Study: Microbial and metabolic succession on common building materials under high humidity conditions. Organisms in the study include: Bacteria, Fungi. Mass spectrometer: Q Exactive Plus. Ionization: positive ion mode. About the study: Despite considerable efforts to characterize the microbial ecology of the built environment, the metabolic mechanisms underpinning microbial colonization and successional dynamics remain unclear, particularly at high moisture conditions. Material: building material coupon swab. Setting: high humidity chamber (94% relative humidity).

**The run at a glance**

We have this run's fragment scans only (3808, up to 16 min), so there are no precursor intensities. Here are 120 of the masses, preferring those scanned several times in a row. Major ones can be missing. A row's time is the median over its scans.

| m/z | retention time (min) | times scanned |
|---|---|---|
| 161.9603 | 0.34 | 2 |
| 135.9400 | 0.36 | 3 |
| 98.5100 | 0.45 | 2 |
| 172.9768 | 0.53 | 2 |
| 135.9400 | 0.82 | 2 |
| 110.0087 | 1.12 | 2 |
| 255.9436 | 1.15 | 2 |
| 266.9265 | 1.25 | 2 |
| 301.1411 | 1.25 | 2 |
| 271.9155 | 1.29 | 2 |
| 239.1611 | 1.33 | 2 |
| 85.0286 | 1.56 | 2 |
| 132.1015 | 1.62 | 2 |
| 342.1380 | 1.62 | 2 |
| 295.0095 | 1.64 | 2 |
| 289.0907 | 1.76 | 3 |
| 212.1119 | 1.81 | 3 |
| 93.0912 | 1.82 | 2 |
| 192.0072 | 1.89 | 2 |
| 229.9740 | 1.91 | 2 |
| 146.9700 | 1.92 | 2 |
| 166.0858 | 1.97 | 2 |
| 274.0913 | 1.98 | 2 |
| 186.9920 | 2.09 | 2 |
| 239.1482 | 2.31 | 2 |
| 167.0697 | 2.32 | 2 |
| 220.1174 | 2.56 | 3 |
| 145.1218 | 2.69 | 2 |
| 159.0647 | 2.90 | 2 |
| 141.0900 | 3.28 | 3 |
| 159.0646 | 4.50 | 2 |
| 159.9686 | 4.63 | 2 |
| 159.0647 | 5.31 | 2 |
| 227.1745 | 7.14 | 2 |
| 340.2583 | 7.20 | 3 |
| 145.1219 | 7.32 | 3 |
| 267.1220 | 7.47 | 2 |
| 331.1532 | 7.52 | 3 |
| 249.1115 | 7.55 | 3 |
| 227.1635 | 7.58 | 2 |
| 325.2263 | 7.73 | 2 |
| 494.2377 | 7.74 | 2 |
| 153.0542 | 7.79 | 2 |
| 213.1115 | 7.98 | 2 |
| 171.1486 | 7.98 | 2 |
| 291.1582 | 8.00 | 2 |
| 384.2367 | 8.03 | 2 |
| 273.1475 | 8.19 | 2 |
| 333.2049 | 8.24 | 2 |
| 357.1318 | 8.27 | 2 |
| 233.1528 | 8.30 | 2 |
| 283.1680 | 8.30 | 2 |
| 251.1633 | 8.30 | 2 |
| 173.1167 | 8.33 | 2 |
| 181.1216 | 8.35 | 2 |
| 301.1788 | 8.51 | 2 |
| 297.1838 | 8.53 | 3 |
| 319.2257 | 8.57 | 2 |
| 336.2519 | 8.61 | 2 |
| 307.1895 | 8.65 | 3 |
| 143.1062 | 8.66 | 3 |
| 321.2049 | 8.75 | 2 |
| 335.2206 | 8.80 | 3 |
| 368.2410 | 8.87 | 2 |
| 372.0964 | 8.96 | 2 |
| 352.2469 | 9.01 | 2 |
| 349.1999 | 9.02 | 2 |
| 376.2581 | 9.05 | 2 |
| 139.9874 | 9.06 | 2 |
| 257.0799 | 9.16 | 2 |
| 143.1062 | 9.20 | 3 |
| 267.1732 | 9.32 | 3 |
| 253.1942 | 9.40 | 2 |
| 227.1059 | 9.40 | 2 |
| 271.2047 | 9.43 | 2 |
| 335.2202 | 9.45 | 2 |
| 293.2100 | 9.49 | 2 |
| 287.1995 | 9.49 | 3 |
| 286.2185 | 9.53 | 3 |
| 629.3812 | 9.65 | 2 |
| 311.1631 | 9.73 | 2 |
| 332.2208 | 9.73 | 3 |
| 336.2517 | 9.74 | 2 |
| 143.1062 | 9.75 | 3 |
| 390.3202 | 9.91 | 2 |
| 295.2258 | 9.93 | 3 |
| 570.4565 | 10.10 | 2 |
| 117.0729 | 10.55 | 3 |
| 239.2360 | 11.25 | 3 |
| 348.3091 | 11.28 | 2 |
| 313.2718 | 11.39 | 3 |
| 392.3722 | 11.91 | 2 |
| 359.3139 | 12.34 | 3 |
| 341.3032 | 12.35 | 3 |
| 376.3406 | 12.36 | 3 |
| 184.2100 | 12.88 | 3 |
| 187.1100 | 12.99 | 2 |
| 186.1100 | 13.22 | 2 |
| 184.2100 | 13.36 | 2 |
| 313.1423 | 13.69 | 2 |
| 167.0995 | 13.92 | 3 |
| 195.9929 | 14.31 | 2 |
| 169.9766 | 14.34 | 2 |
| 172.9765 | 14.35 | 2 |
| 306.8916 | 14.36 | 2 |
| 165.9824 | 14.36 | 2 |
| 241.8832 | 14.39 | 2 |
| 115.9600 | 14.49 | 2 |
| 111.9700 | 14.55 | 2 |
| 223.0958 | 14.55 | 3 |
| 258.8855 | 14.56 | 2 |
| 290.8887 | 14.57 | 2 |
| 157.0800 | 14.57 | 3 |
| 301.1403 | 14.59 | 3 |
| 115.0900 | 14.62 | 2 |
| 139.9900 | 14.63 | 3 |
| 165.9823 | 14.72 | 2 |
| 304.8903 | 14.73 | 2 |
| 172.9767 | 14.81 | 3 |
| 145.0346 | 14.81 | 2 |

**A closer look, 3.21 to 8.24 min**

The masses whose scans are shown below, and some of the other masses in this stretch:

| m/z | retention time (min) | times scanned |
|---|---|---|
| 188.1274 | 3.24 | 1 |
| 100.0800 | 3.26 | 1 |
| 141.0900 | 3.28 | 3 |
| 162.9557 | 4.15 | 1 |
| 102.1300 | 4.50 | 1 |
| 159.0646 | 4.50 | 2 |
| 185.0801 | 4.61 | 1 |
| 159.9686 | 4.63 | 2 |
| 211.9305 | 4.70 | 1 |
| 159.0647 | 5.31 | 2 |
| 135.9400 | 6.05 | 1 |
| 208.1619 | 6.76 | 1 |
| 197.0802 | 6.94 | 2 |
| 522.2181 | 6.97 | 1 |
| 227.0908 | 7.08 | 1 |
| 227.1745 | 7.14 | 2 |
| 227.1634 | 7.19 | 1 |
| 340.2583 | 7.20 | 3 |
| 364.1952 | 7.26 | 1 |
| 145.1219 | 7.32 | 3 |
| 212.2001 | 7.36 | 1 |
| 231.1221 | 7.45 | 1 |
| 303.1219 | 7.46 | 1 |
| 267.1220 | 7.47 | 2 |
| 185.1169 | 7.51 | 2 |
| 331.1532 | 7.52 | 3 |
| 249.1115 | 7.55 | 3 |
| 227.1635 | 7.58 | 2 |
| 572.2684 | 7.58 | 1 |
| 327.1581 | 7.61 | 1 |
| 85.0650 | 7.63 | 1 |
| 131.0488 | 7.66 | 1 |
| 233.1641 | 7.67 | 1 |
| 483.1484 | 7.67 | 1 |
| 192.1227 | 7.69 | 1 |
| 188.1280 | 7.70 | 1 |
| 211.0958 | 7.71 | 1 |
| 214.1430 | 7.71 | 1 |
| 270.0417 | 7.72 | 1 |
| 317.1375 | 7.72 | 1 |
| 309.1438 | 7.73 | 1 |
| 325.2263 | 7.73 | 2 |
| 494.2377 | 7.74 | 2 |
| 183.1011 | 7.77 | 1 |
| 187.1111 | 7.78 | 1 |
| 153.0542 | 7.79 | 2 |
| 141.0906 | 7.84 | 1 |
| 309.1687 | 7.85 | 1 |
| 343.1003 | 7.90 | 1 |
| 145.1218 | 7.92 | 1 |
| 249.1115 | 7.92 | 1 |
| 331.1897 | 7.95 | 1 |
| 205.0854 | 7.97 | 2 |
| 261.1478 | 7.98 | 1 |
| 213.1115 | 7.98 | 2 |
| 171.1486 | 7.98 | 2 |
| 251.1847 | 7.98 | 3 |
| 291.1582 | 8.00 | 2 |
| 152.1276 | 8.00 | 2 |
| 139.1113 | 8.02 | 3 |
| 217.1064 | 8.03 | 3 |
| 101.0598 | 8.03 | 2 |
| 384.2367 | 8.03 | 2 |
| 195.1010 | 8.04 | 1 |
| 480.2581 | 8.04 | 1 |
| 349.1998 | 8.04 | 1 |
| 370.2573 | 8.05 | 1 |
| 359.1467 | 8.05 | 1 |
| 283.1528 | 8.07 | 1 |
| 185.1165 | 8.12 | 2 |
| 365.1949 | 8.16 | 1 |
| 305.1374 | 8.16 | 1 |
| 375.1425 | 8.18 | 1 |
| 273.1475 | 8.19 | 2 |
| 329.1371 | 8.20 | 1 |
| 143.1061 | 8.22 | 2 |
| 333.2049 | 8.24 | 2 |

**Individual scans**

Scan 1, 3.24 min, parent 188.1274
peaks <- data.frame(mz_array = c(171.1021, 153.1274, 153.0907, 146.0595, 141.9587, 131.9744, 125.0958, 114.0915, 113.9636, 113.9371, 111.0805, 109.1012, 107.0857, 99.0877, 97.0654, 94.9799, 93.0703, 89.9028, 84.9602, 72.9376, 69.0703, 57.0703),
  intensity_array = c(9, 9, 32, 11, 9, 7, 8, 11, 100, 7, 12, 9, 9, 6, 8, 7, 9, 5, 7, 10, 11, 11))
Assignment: Likely formula C9H14O3 ([M+NH4]+, ion C9H18NO3+). Some main peaks are unassigned, so the spectrum may be mixed.

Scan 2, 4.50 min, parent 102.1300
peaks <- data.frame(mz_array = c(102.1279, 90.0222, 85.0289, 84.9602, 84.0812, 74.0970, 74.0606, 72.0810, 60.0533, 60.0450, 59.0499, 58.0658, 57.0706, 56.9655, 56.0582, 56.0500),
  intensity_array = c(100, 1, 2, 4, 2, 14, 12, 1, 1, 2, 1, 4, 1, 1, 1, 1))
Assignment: Likely formula C6H15N ([M+H]+, ion C6H16N+).

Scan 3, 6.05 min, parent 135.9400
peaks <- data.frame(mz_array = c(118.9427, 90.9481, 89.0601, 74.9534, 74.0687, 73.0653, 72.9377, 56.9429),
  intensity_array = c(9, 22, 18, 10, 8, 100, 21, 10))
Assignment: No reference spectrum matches. No confident formula.

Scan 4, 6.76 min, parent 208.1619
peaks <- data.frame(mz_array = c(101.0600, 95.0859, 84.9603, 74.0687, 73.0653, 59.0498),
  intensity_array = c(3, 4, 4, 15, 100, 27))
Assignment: Likely formula C10H22O4 ([M+H]+, ion C10H23O4+). Likely class: Organooxygen compounds. The selected precursor is its M+1 isotope peak.

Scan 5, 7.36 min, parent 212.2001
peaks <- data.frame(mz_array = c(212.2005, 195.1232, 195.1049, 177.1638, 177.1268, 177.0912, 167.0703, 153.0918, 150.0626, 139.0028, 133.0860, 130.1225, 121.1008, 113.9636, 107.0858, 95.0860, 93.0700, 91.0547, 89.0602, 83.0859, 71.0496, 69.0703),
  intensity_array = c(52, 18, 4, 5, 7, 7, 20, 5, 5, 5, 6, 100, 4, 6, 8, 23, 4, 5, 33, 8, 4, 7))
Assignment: Likely formula C13H25NO ([M+H]+, ion C13H26NO+).
Annotated peaks:
  69.0703 C5H9+
  71.0496 C4H7O+
  83.0859 C6H11+
  91.0547 C7H7+
  95.0860 C7H11+
  107.0858 C8H11+
  130.1225 C7H16NO+
  177.1638 C13H21+
  212.2005 C13H26NO+ (precursor)
Structure candidates for C13H25NO [M+H]+, most likely first:
  N-cyclohexylheptanamide, CCCCCCC(=O)NC1CCCCC1, p=0.13
  something else, p=0.87

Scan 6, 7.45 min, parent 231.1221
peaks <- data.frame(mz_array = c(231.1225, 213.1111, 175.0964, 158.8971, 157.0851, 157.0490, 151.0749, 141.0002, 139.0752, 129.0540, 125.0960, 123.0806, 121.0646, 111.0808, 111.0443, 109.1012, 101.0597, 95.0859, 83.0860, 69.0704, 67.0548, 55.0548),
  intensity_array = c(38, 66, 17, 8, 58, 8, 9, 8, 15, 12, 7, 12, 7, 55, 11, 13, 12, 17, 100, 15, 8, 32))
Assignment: Composition C11H19O5+; not identified further.
Annotated peaks:
  55.0548 C4H7+
  67.0548 C5H7+
  69.0704 C5H9+
  83.0860 C6H11+
  95.0859 C7H11+
  101.0597 C5H9O2+
  109.1012 C8H13+
  111.0443 C6H7O2+
  111.0808 C7H11O+
  121.0646 C8H9O+
  123.0806 C8H11O+
  125.0960 C8H13O+
  129.0540 C6H9O3+
  139.0752 C8H11O2+
  151.0749 C9H11O2+
  157.0490 C7H9O4+
  157.0851 C8H13O3+
  175.0964 C8H15O4+
  213.1111 C11H17O4+
  231.1225 C11H19O5+ (precursor)
Structure candidates for C11H18O5 [M+H]+, most likely first:
  8-(oxiran-2-ylmethoxy)-8-oxooctanoic acid, O=C(O)CCCCCCC(=O)OCC1CO1, p=0.15
  something else, p=0.85

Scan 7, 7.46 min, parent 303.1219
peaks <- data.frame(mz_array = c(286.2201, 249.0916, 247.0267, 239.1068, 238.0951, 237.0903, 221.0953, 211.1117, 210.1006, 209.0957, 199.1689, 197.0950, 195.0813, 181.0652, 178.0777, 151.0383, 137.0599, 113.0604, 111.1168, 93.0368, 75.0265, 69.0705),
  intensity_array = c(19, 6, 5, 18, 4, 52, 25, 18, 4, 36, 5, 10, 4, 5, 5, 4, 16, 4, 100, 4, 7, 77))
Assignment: Best ion formula, uncertain: C17H19O5+.
Annotated peaks:
  69.0705 C5H9+
  137.0599 C8H9O2+
  181.0652 C13H9O+
  195.0813 C14H11O+
  197.0950 C14H13O+
  209.0957 C15H13O+
  211.1117 C15H15O+
  221.0953 C16H13O+
  237.0903 C16H13O2+
  239.1068 C16H15O2+
  249.0916 C17H13O2+

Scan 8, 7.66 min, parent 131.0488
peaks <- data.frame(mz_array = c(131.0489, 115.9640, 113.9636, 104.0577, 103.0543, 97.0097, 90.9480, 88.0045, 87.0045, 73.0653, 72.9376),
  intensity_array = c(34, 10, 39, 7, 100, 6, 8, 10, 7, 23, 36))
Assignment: Composition C9H7O+; not identified further.
Annotated peaks:
  103.0543 C8H7+
  131.0489 C9H7O+ (precursor)

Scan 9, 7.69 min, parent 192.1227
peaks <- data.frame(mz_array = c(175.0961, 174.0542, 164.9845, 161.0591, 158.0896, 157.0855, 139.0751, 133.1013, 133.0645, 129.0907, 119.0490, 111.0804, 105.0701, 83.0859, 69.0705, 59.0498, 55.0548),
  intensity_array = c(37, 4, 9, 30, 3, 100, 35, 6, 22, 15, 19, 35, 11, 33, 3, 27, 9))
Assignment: Likely formula C8H14O4 ([M+NH4]+, ion C8H18NO4+).
Annotated peaks:
  55.0548 C4H7+
  59.0498 C3H7O+
  83.0859 C6H11+
  111.0804 C7H11O+
  129.0907 C7H13O2+
  139.0751 C8H11O2+
  157.0855 C8H13O3+
  175.0961 C8H15O4+

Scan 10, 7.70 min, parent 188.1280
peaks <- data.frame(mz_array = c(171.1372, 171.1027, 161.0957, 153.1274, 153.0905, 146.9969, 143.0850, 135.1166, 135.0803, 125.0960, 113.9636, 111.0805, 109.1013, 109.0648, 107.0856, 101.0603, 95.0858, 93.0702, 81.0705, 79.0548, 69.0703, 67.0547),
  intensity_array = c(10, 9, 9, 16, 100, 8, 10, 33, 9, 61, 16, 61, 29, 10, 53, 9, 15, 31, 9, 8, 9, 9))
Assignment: Likely formula C9H14O3 ([M+NH4]+, ion C9H18NO3+).
Annotated peaks:
  67.0547 C5H7+
  69.0703 C5H9+
  79.0548 C6H7+
  81.0705 C6H9+
  93.0702 C7H9+
  95.0858 C7H11+
  101.0603 C5H9O2+
  107.0856 C8H11+
  109.0648 C7H9O+
  109.1013 C8H13+
  111.0805 C7H11O+
  125.0960 C8H13O+
  135.0803 C9H11O+
  153.0905 C9H13O2+

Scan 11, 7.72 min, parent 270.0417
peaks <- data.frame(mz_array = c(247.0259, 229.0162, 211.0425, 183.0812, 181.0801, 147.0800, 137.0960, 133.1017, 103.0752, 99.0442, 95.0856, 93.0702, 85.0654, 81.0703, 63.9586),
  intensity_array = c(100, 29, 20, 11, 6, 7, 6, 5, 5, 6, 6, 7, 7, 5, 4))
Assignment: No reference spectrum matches. No confident formula. Small ions: 99.0442 C5H7O2+, 95.0856 C7H11+, 93.0702 C7H9+, 85.0654 C5H9O+, 81.0703 C6H9+.

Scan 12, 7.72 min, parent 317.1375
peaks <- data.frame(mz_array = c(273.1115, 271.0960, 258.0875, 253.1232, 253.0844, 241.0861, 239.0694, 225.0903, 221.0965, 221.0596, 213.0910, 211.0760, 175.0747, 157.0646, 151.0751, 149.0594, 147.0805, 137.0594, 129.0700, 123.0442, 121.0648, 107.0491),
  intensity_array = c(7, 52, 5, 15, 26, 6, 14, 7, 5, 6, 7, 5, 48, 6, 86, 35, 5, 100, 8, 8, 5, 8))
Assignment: Composition C18H21O5+; not identified further.
Annotated peaks:
  107.0491 C7H7O+
  121.0648 C8H9O+
  123.0442 C7H7O2+
  129.0700 C10H9+
  137.0594 C8H9O2+
  147.0805 C10H11O+
  149.0594 C9H9O2+
  151.0751 C9H11O2+
  157.0646 C11H9O+
  175.0747 C11H11O2+
  211.0760 C14H11O2+
  213.0910 C14H13O2+
  221.0596 C15H9O2+
  221.0965 C16H13O+
  225.0903 C15H13O2+
  239.0694 C15H11O3+
  241.0861 C15H13O3+
  253.0844 C16H13O3+
  253.1232 C17H17O2+
  271.0960 C16H15O4+
  273.1115 C16H17O4+

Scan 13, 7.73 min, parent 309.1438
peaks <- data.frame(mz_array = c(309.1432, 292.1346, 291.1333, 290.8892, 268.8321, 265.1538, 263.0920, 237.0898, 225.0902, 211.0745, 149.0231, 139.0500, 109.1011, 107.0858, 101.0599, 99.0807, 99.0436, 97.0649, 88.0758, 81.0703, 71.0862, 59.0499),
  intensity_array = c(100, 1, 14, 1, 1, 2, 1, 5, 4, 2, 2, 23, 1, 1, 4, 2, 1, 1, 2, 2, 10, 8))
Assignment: Likely formula C15H20N2O5 ([M+H]+, ion C15H21N2O5+). A better scan would help confirm this.
Annotated peaks:
  59.0499 C3H7O+
  71.0862 C5H11+
  81.0703 C6H9+
  88.0758 C4H10NO+
  97.0649 C6H9O+
  99.0436 C5H7O2+
  99.0807 C6H11O+
  101.0599 C5H9O2+
  107.0858 C8H11+
  109.1011 C8H13+
  139.0500 C6H7N2O2+
  149.0231 C8H5O3+
  211.0745 C14H11O2+
  263.0920 C14H15O5+
  265.1538 C14H21N2O3+
  291.1333 C15H19N2O4+
  309.1432 C15H21N2O5+ (precursor)

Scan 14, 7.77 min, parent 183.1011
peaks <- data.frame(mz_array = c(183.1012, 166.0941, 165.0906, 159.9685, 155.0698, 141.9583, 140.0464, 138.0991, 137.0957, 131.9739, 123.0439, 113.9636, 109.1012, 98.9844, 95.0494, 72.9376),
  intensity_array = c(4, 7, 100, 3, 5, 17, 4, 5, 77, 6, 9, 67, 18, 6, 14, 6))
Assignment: Likely formula C10H14O3 ([M+H]+, ion C10H15O3+).
Annotated peaks:
  95.0494 C6H7O+
  109.1012 C8H13+
  123.0439 C7H7O2+
  137.0957 C9H13O+
  155.0698 C8H11O3+
  165.0906 C10H13O2+
  183.1012 C10H15O3+ (precursor)

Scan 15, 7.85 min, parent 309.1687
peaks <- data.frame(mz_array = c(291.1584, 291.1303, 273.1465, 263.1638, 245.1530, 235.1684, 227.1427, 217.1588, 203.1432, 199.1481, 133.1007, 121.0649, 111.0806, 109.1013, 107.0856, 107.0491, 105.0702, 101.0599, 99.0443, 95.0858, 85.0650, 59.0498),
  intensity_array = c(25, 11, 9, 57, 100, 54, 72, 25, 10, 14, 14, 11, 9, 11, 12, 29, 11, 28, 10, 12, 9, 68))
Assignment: Likely formula C17H24O5 ([M+H]+, ion C17H25O5+).
Annotated peaks:
  59.0498 C3H7O+
  85.0650 C5H9O+
  95.0858 C7H11+
  99.0443 C5H7O2+
  101.0599 C5H9O2+
  105.0702 C8H9+
  107.0491 C7H7O+
  107.0856 C8H11+
  109.1013 C8H13+
  111.0806 C7H11O+
  121.0649 C8H9O+
  133.1007 C10H13+
  199.1481 C15H19+
  203.1432 C14H19O+
  217.1588 C15H21O+
  227.1427 C16H19O+
  235.1684 C15H23O2+
  245.1530 C16H21O2+
  263.1638 C16H23O3+
  291.1584 C17H23O4+

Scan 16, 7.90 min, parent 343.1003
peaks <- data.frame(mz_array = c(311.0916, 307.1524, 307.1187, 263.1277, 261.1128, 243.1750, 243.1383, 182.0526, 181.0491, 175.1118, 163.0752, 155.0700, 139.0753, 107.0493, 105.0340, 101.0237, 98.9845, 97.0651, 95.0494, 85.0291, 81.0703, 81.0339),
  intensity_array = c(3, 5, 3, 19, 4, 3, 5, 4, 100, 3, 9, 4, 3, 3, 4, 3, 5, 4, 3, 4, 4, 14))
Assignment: Composition C15H19O9+; not identified further.
Annotated peaks:
  81.0339 C5H5O+
  155.0700 C8H11O3+
  163.0752 C10H11O2+
  181.0491 C9H9O4+
Structure candidates for C15H20O10 [M+H-H2O]+, most likely first:
  COc1cc(C(=O)OCC2OC(O)C(O)C(O)C2O)cc(OC)c1O, p=0.21
  Benzoic acid + 1O, 2MeO, O-Hex, COc1cc(C(=O)OC2OC(CO)C(O)C(O)C2O)cc(OC)c1O, p=0.05
  syringoylglucose, COc1cc(C(=O)C(=O)C(O)C(O)C(O)C(O)CO)cc(OC)c1O, p=0.04
  something else, p=0.70

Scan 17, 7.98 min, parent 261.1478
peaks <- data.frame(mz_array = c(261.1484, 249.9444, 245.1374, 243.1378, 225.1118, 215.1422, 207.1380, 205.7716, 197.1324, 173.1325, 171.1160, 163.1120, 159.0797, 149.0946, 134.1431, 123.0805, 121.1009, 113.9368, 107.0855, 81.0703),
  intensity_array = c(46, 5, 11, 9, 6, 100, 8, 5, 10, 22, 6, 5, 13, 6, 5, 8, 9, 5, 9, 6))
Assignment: Likely formula C16H20O3 ([M+H]+, ion C16H21O3+).
Annotated peaks:
  81.0703 C6H9+
  107.0855 C8H11+
  121.1009 C9H13+
  123.0805 C8H11O+
  159.0797 C11H11O+
  163.1120 C11H15O+
  171.1160 C13H15+
  173.1325 C13H17+
  197.1324 C15H17+
  207.1380 C13H19O2+
  215.1422 C15H19O+
  243.1378 C16H19O2+
  261.1484 C16H21O3+ (precursor)
Structure candidates for C16H20O3 [M+H]+, most likely first:
  Cc1coc2c1C1(C)OC(=O)C3CCCC(C2)C31C, p=0.19
  C=C1C(=O)OC2C1CCC(C=O)=CCCC1(C)CC21, p=0.06
  CC1=C2C3=C(C)C(=O)OC3(C)CCC(C)C2CC1=O, p=0.05
  CC1=C2C3OC(=O)C(C)(C)C3CCC2(C)C=CC1=O, p=0.04
  something else, p=0.66

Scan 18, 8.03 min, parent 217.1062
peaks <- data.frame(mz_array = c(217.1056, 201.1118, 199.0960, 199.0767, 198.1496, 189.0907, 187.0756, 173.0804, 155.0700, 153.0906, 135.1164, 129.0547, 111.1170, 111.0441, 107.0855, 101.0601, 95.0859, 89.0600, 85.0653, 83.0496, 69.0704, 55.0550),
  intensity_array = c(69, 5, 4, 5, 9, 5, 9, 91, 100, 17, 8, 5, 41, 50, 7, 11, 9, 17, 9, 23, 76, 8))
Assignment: Composition C10H17O5+; not identified further.
Annotated peaks:
  55.0550 C4H7+
  69.0704 C5H9+
  83.0496 C5H7O+
  85.0653 C5H9O+
  89.0600 C4H9O2+
  95.0859 C7H11+
  101.0601 C5H9O2+
  107.0855 C8H11+
  111.0441 C6H7O2+
  111.1170 C8H15+
  129.0547 C6H9O3+
  153.0906 C9H13O2+
  155.0700 C8H11O3+
  173.0804 C8H13O4+
  199.0960 C10H15O4+
  217.1056 C10H17O5+ (precursor)

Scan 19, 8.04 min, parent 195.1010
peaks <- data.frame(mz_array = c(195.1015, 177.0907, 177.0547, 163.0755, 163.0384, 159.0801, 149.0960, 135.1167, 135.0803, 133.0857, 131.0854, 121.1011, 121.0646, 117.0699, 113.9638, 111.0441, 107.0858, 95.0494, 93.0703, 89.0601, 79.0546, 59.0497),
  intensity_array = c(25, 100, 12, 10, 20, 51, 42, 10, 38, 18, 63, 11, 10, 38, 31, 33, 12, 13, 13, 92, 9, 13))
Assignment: Composition C11H15O3+; not identified further.
Annotated peaks:
  59.0497 C3H7O+
  79.0546 C6H7+
  93.0703 C7H9+
  95.0494 C6H7O+
  107.0858 C8H11+
  111.0441 C6H7O2+
  117.0699 C9H9+
  121.0646 C8H9O+
  121.1011 C9H13+
  131.0854 C10H11+
  135.0803 C9H11O+
  149.0960 C10H13O+
  159.0801 C11H11O+
  163.0755 C10H11O2+
  177.0907 C11H13O2+
  195.1015 C11H15O3+ (precursor)

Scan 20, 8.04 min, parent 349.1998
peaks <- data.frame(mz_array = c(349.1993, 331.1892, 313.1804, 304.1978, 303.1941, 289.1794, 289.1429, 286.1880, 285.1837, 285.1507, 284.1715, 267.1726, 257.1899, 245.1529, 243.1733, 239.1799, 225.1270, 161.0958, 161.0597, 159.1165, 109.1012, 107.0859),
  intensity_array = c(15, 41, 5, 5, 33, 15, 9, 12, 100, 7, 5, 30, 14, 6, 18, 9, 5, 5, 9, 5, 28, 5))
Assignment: Likely formula C20H28O5 ([M+H]+, ion C20H29O5+).
Annotated peaks:
  107.0859 C8H11+
  109.1012 C8H13+
  159.1165 C12H15+
  161.0597 C10H9O2+
  161.0958 C11H13O+
  239.1799 C18H23+
  243.1733 C17H23O+
  245.1529 C16H21O2+
  257.1899 C18H25O+
  267.1726 C19H23O+
  285.1837 C19H25O2+
  289.1429 C17H21O4+
  289.1794 C18H25O3+
  303.1941 C19H27O3+
  313.1804 C20H25O3+
  331.1892 C20H27O4+
  349.1993 C20H29O5+ (precursor)

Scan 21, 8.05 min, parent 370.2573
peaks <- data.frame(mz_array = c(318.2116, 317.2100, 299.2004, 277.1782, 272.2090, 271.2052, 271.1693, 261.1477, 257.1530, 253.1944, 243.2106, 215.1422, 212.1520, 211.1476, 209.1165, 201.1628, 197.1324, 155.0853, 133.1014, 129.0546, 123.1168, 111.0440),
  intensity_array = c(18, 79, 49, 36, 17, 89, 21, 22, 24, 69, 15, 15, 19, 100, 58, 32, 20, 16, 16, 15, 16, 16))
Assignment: Likely formula C20H32O5 ([M+NH4]+, ion C20H36NO5+).
Annotated peaks:
  111.0440 C6H7O2+
  123.1168 C9H15+
  129.0546 C6H9O3+
  133.1014 C10H13+
  155.0853 C12H11+
  197.1324 C15H17+
  201.1628 C15H21+
  209.1165 C12H17O3+
  243.2106 C18H27+
  253.1944 C19H25+
  257.1530 C17H21O2+
  271.1693 C18H23O2+
  271.2052 C19H27O+
  277.1782 C17H25O3+
  299.2004 C20H27O2+
  317.2100 C20H29O3+

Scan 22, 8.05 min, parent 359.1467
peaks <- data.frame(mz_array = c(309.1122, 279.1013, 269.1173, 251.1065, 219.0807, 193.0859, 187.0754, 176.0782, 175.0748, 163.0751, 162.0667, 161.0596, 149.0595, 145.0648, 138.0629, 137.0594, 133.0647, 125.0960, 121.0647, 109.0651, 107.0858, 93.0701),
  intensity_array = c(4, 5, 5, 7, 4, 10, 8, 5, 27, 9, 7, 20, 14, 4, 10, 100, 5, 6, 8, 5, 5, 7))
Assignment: Likely formula C20H22O6 ([M+H]+, ion C20H23O6+).
Annotated peaks:
  93.0701 C7H9+
  107.0858 C8H11+
  109.0651 C7H9O+
  121.0647 C8H9O+
  125.0960 C8H13O+
  133.0647 C9H9O+
  137.0594 C8H9O2+
  145.0648 C10H9O+
  149.0595 C9H9O2+
  161.0596 C10H9O2+
  163.0751 C10H11O2+
  175.0748 C11H11O2+
  187.0754 C12H11O2+
  193.0859 C11H13O3+
  251.1065 C17H15O2+
  269.1173 C17H17O3+
  279.1013 C18H15O3+
  309.1122 C19H17O4+

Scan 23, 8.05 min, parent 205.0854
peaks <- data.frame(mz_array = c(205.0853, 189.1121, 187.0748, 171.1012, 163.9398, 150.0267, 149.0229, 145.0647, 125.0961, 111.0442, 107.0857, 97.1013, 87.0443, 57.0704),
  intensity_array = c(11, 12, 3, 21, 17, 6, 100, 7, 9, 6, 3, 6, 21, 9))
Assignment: Composition C12H13O3+; not identified further.
Annotated peaks:
  57.0704 C4H9+
  87.0443 C4H7O2+
  111.0442 C6H7O2+
  145.0647 C10H9O+
  149.0229 C8H5O3+
  205.0853 C12H13O3+ (precursor)

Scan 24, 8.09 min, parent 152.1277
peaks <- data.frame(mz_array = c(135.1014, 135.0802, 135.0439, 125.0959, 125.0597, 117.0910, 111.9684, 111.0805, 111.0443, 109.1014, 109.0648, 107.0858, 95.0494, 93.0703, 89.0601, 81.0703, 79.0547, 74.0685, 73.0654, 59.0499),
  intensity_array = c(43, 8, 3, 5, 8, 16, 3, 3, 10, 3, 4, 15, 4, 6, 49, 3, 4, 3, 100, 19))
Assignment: Likely formula C6H14O3 ([M+NH4]+, ion C6H18NO3+). Likely class: Organooxygen compounds.
Annotated peaks:
  59.0499 C3H7O+
  73.0654 C4H9O+
  89.0601 C4H9O2+
  117.0910 C6H13O2+
  135.1014 C6H15O3+
Structure candidates for C6H14O3 [M+NH4]+, most likely first:
  2-(2-Ethoxyethoxy)ethanol, CCOCCOCCO, p=0.50
  something else, p=0.50

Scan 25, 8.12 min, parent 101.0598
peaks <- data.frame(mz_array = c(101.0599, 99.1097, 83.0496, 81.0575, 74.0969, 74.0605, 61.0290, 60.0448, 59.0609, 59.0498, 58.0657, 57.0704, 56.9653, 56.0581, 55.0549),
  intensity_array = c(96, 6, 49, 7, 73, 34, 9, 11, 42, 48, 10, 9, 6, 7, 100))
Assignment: [M+H]+ of C5H8O2; probably 5-valerolactone, O=C1CCCCO1 or a near isomer. Likely class: Lactones.
Annotated peaks:
  55.0549 C4H7+
  57.0704 C4H9+
  59.0498 C3H7O+
  61.0290 C2H5O2+
  83.0496 C5H7O+
  101.0599 C5H9O2+ (precursor)
Structure candidates for C5H8O2 [M+H]+, most likely first:
  5-valerolactone, O=C1CCCCO1, p=0.49
  pent-3-enoic acid, CC=CCC(=O)O, p=0.05
  Gamma-Valerolactone, CC1CCC(=O)O1, p=0.05
  3,3-Dimethylacrylic acid, CC(C)=CC(=O)O, p=0.05
  something else, p=0.36

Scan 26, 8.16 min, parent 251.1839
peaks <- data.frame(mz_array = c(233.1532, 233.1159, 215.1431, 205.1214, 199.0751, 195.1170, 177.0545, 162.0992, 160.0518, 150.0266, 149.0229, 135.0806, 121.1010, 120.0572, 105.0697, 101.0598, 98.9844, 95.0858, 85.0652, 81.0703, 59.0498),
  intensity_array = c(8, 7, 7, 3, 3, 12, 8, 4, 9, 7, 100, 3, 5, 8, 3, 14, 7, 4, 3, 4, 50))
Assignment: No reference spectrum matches. No confident formula.

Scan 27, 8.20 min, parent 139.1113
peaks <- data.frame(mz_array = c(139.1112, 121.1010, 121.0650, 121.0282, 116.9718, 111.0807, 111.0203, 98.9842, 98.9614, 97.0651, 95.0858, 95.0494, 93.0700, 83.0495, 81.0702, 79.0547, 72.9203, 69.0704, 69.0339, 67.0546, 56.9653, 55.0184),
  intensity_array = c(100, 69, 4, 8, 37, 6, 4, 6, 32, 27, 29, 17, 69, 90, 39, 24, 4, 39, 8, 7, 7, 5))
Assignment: Composition C9H15O+; not identified further.
Annotated peaks:
  55.0184 C3H3O+
  67.0546 C5H7+
  69.0339 C4H5O+
  69.0704 C5H9+
  79.0547 C6H7+
  81.0702 C6H9+
  83.0495 C5H7O+
  93.0700 C7H9+
  95.0494 C6H7O+
  95.0858 C7H11+
  97.0651 C6H9O+
  111.0807 C7H11O+
  121.1010 C9H13+
  139.1112 C9H15O+ (precursor)

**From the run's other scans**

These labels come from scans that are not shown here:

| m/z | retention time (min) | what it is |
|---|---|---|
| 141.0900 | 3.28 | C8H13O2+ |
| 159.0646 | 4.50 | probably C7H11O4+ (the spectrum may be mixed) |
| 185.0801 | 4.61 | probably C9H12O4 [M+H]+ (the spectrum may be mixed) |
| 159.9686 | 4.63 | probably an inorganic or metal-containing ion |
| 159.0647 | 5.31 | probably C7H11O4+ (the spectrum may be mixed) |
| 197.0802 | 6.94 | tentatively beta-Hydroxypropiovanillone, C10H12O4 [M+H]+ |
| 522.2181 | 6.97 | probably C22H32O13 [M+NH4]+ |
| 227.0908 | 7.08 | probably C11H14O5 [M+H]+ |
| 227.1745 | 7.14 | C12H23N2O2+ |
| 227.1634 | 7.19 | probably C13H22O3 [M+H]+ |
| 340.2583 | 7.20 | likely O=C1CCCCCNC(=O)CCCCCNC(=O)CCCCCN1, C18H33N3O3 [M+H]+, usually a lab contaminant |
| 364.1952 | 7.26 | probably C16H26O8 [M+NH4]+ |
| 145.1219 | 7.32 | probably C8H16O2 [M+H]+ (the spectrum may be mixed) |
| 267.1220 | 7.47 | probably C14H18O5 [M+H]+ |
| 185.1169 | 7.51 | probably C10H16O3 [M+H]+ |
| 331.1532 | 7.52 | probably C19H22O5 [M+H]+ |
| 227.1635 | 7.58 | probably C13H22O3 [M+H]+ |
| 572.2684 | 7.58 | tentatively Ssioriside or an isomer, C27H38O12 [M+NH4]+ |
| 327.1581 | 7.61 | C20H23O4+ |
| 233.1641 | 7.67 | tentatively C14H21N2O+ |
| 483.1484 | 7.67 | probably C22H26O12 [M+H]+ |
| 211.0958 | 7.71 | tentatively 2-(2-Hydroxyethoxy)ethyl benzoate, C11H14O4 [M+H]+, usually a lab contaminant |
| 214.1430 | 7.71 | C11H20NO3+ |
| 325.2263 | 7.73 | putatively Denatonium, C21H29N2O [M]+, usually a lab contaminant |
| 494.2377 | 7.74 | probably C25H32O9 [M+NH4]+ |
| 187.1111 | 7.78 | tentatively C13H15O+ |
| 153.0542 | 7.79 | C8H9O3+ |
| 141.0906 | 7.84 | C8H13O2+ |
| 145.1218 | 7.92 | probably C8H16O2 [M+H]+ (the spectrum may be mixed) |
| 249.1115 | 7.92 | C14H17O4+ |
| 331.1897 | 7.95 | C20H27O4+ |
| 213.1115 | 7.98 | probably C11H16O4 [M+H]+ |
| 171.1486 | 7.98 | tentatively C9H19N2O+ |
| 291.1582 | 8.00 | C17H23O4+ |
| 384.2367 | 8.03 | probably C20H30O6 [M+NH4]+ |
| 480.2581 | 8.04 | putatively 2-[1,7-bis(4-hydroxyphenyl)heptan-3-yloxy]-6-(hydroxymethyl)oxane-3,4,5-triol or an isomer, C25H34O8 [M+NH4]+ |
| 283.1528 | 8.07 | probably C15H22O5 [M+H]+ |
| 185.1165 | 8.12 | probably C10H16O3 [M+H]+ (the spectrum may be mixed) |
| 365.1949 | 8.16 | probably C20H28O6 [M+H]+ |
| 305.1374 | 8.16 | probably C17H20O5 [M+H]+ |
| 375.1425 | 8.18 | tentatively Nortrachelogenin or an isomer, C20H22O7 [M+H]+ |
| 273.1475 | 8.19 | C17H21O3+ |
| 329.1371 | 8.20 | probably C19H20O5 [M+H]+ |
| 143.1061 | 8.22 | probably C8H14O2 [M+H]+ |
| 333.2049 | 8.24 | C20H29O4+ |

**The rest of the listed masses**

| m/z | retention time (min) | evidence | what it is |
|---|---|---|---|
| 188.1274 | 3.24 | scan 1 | probably C9H14O3 [M+NH4]+ (the spectrum may be mixed) |
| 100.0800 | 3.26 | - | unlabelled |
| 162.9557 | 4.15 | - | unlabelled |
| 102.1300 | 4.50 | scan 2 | probably C6H15N [M+H]+ |
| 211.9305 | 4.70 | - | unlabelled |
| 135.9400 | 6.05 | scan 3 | unlabelled |
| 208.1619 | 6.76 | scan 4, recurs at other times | perhaps an isotope peak of C10H23O4+ (perhaps background, or a peak's tail) |
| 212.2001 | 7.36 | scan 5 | probably C13H25NO [M+H]+ |
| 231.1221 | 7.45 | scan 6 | C11H19O5+ |
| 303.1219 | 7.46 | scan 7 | tentatively C17H19O5+ |
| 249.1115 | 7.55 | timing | probably [M+H-H2O]+ of the molecule that gives 267.1220 (C14H18O5) |
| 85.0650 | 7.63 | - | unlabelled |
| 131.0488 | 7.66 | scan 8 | C9H7O+ |
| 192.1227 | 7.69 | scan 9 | probably C8H14O4 [M+NH4]+ |
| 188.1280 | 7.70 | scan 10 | probably C9H14O3 [M+NH4]+ |
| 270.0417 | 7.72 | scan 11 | unlabelled |
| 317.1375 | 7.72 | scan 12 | C18H21O5+ |
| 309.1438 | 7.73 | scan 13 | probably C15H20N2O5 [M+H]+ |
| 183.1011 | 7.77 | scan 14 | probably C10H14O3 [M+H]+ |
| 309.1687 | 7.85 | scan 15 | probably C17H24O5 [M+H]+ |
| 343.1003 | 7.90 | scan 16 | C15H19O9+ |
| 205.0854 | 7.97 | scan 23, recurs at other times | C12H13O3+ (perhaps background, or a peak's tail) |
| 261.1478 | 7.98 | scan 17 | probably C16H20O3 [M+H]+ |
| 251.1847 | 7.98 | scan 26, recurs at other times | unlabelled (perhaps background, or a peak's tail) |
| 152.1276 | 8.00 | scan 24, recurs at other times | probably C6H14O3 [M+NH4]+ (perhaps background, or a peak's tail) |
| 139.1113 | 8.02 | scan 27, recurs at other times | C9H15O+ (perhaps background, or a peak's tail) |
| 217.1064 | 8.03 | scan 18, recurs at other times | C10H17O5+ (perhaps background, or a peak's tail) |
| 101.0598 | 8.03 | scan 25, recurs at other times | likely 5-valerolactone or an isomer, C5H8O2 [M+H]+ (perhaps background, or a peak's tail) |
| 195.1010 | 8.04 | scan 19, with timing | probably [M+H-H2O]+ of the molecule that gives 213.1115 (C11H16O4) |
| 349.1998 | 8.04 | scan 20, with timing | probably [M+H-H2O]+ of the molecule that gives 384.2367 (C20H30O6) |
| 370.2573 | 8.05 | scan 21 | probably C20H32O5 [M+NH4]+ |
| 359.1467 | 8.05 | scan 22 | probably C20H22O6 [M+H]+ |

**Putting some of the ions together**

- At 7.47 min, 2 masses probably come from one molecule, C14H18O5: 267.1220 [M+H]+ and 249.1115 [M+H-H2O]+.
- At 7.98 min, 2 masses probably come from one molecule, C11H16O4: 213.1115 [M+H]+ and 195.1010 [M+H-H2O]+.
- At 8.03 min, 2 masses probably come from one molecule, C20H30O6: 384.2367 [M+NH4]+ and 349.1998 [M+H-H2O]+.